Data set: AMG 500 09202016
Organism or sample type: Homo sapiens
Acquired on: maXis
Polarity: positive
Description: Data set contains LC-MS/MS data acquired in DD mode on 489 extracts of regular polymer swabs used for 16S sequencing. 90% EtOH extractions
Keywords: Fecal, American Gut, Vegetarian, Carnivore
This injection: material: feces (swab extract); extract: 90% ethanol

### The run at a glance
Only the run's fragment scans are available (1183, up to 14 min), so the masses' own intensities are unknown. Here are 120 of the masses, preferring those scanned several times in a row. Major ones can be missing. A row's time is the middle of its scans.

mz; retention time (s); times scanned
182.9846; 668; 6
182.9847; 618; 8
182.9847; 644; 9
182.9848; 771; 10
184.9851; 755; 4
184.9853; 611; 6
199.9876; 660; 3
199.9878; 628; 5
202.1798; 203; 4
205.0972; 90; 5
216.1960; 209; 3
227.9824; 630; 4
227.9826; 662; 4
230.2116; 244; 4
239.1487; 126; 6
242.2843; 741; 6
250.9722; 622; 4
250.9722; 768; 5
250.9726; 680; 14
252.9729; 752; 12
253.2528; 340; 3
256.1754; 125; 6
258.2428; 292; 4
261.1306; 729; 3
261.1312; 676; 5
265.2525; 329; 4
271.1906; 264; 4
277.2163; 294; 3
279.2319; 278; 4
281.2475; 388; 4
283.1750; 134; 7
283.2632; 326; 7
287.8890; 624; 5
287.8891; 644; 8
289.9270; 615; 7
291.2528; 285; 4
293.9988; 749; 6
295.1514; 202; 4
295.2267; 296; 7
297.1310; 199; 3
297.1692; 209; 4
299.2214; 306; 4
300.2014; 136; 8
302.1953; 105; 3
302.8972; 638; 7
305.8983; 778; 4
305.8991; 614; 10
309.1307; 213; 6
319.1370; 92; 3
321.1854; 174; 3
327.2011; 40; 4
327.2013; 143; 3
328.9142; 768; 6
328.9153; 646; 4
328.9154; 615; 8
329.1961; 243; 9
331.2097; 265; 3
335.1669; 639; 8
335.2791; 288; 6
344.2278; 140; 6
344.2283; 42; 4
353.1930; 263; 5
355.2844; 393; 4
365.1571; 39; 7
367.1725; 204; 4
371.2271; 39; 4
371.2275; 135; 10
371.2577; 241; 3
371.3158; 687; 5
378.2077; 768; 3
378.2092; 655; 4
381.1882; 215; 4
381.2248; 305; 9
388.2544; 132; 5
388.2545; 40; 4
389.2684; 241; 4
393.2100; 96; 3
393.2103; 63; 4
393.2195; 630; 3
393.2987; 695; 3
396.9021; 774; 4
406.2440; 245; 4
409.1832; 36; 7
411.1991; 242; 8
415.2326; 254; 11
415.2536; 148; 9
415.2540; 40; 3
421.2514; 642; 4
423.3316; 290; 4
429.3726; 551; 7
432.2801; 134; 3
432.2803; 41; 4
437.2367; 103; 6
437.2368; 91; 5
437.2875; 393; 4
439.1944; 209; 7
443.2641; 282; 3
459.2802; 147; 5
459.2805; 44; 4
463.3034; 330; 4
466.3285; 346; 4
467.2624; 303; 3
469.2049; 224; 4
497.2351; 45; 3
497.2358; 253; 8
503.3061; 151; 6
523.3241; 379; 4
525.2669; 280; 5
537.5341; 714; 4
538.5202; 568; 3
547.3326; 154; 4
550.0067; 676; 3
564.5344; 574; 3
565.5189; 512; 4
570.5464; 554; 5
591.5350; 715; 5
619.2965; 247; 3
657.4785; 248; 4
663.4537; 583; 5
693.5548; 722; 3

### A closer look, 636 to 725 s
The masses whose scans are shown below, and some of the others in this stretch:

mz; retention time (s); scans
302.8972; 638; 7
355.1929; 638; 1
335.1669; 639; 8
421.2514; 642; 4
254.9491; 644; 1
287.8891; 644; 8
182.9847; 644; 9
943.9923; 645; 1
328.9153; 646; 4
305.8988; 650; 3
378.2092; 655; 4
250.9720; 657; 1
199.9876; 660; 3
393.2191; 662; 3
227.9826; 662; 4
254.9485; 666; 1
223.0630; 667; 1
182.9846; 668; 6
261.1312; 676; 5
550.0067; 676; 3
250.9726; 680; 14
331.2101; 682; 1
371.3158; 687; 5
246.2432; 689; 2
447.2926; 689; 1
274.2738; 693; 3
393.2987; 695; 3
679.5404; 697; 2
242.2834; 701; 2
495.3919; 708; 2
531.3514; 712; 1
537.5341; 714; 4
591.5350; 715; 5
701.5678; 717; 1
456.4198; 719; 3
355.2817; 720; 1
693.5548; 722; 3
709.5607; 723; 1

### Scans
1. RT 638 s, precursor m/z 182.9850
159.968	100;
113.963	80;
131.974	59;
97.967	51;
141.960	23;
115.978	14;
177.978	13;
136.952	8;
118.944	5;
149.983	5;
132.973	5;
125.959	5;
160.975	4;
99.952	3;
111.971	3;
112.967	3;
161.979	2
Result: Reads as inorganic or metal-containing ion.

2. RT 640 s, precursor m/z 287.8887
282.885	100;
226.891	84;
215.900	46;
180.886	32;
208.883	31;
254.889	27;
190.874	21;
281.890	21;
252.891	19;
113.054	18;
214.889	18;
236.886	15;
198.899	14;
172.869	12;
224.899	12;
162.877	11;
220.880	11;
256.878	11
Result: Reads as inorganic or metal-containing ion.

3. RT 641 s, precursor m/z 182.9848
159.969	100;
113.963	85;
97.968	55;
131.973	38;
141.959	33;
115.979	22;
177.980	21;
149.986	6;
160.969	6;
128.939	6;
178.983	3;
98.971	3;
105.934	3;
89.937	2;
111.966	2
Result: Reads as inorganic or metal-containing ion.

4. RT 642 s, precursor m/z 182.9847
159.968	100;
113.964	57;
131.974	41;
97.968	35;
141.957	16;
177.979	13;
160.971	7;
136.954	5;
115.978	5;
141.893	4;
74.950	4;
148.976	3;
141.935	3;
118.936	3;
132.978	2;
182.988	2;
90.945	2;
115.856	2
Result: Reads as inorganic or metal-containing ion.

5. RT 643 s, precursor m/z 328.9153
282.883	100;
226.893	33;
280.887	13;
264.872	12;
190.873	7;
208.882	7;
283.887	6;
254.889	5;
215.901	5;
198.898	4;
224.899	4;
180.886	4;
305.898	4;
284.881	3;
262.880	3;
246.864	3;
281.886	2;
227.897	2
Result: Reads as inorganic or metal-containing ion.

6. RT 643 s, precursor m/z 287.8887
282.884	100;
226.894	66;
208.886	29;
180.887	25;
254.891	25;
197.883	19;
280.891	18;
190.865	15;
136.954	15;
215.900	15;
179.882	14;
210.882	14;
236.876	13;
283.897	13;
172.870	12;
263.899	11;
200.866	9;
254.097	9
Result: Reads as inorganic or metal-containing ion.

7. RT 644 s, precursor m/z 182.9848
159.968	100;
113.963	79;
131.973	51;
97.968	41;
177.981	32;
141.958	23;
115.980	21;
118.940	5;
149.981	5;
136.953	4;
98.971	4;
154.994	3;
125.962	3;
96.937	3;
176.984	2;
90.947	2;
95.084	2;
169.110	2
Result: Reads as inorganic or metal-containing ion.

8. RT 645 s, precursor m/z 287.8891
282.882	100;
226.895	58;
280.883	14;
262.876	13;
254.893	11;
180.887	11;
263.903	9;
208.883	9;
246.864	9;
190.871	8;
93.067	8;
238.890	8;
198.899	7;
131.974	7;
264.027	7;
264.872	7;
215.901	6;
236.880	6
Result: Reads as inorganic or metal-containing ion.

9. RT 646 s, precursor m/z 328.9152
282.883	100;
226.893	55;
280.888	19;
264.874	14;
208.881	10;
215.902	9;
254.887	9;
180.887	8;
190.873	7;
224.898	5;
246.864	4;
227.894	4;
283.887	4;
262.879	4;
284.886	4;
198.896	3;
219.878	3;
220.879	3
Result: Reads as inorganic or metal-containing ion.

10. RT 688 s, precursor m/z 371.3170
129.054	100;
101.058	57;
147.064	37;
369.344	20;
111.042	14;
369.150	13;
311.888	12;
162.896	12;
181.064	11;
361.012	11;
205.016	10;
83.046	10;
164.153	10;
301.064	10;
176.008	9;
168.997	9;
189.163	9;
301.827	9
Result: Ion formula C22H43O4+; adduct and structure open. This scan alone may not settle the call.
Annotated peaks: 101.058 C5H9O2+ | 129.054 C6H9O3+ | 147.064 C6H11O4+ | 189.163 C14H21+

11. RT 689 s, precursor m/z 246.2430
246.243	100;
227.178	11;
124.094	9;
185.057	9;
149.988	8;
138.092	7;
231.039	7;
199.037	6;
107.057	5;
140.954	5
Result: Tentative composition C14H32NO2+. This scan alone may not settle the call.

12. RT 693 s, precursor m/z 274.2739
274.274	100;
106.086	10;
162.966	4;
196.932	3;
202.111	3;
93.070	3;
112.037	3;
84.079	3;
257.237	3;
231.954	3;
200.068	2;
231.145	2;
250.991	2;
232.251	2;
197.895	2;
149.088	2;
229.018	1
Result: Ion formula C16H36NO2+; adduct and structure open.

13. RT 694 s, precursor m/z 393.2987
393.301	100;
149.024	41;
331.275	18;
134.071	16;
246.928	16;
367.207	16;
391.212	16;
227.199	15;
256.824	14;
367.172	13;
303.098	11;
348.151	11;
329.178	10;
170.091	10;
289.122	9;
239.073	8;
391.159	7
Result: Fragments with one fitting formula: 170.091 C7H12N3O2+, 134.071 C7H8N3+.

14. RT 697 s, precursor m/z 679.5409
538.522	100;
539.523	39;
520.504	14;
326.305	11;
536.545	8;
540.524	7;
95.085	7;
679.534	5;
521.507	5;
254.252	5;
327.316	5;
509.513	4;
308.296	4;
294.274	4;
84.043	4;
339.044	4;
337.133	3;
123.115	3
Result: Tentatively the lipid PE-Cer 34:0;O3 (C36H75N2O7P, [M+H]+).
Annotated peaks: 95.085 C7H11+ | 679.534 precursor

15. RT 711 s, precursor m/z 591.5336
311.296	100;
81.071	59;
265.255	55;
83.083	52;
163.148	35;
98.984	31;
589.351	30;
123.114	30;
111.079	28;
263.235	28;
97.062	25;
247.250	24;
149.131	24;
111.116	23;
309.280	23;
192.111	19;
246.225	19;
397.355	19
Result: Tentative composition C38H71O4+.

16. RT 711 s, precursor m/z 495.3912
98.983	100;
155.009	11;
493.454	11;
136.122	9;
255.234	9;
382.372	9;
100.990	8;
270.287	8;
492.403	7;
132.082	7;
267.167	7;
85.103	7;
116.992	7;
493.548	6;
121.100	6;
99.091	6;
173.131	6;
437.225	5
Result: Fragments with one fitting formula: 173.131 C13H17+, 121.100 C9H13+, 99.091 C5H11N2+.

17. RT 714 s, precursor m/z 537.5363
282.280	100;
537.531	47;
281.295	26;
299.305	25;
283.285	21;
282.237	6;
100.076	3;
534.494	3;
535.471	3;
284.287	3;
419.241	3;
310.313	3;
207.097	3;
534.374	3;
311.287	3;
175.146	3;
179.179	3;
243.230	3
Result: Tentative composition C34H69N2O2+.

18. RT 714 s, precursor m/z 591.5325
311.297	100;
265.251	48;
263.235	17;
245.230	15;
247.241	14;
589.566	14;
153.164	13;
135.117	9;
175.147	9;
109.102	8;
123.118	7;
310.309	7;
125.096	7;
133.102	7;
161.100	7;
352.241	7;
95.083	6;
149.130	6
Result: Tentative composition C38H71O4+. This scan alone may not settle the call.

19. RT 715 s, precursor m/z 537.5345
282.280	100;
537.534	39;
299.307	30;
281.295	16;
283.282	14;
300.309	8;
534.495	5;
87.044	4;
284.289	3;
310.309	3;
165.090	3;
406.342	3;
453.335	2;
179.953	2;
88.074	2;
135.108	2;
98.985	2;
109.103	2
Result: Tentative composition C34H69N2O2+. This scan alone may not settle the call.

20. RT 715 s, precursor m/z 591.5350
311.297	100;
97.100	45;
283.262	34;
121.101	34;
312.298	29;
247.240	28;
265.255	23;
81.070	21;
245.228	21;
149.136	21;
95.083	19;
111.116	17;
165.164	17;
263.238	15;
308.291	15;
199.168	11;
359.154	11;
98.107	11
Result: Tentative composition C38H71O4+.

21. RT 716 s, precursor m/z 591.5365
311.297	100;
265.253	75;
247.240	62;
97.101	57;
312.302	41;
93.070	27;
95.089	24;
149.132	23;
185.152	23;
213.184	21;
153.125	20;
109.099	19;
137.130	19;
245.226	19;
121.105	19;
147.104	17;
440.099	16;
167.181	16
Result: Tentative composition C38H71O4+. This scan alone may not settle the call.

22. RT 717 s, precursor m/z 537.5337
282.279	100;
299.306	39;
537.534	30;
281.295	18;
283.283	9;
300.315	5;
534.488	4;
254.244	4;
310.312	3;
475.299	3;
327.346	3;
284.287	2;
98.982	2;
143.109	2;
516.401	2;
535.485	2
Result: Tentative composition C34H69N2O2+. This scan alone may not settle the call.

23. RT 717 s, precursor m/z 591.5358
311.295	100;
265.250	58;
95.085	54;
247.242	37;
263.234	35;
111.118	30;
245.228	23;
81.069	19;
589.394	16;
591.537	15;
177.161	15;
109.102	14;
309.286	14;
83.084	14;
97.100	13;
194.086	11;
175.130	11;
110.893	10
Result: Tentative composition C38H71O4+. This scan alone may not settle the call.

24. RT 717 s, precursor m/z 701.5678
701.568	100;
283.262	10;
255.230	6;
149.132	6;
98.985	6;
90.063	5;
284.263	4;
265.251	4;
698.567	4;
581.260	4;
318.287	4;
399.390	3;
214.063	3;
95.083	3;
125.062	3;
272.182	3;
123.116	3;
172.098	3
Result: Fragments with one fitting formula: 149.132 C11H17+, 123.116 C9H15+.

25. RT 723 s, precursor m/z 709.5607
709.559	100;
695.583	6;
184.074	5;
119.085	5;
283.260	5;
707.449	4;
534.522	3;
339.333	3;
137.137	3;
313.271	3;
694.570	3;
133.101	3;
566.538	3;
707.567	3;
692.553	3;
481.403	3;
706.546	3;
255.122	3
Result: Tentative composition C41H78N2O5P+. This scan alone may not settle the call.

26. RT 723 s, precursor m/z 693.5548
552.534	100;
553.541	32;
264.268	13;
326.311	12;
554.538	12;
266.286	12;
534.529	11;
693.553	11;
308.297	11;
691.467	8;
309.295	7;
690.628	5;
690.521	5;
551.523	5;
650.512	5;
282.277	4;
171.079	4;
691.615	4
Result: Ion formula C37H78N2O7P+; adduct and structure open.

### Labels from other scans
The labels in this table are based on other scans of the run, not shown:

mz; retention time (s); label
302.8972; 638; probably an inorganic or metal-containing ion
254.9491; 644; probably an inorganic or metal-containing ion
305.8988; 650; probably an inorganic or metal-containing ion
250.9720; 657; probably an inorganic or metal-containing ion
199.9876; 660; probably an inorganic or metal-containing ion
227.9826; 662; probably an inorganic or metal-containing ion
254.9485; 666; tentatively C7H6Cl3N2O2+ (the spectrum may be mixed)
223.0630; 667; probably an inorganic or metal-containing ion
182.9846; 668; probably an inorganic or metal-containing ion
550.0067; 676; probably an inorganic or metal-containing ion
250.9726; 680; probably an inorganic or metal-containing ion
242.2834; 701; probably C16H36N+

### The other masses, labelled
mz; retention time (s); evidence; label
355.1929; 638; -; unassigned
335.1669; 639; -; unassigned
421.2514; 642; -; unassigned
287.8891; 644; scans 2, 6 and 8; probably an inorganic or metal-containing ion
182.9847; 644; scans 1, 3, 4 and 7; probably an inorganic or metal-containing ion
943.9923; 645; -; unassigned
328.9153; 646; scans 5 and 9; probably an inorganic or metal-containing ion
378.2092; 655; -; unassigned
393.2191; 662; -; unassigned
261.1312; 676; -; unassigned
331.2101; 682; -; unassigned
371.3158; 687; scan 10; probably C22H43O4+
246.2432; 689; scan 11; tentatively C14H32NO2+
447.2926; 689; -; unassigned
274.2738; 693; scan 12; probably C16H36NO2+
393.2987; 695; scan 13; unassigned
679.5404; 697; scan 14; tentatively PE-Cer 34:0;O3, C36H75N2O7P [M+H]+
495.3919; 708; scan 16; unassigned
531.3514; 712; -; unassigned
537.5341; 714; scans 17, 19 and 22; tentatively C34H69N2O2+
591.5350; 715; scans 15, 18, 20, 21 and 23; tentatively C38H71O4+
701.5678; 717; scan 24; unassigned
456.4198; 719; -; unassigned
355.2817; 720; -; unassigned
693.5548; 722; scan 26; probably C37H78N2O7P+
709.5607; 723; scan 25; tentatively C41H78N2O5P+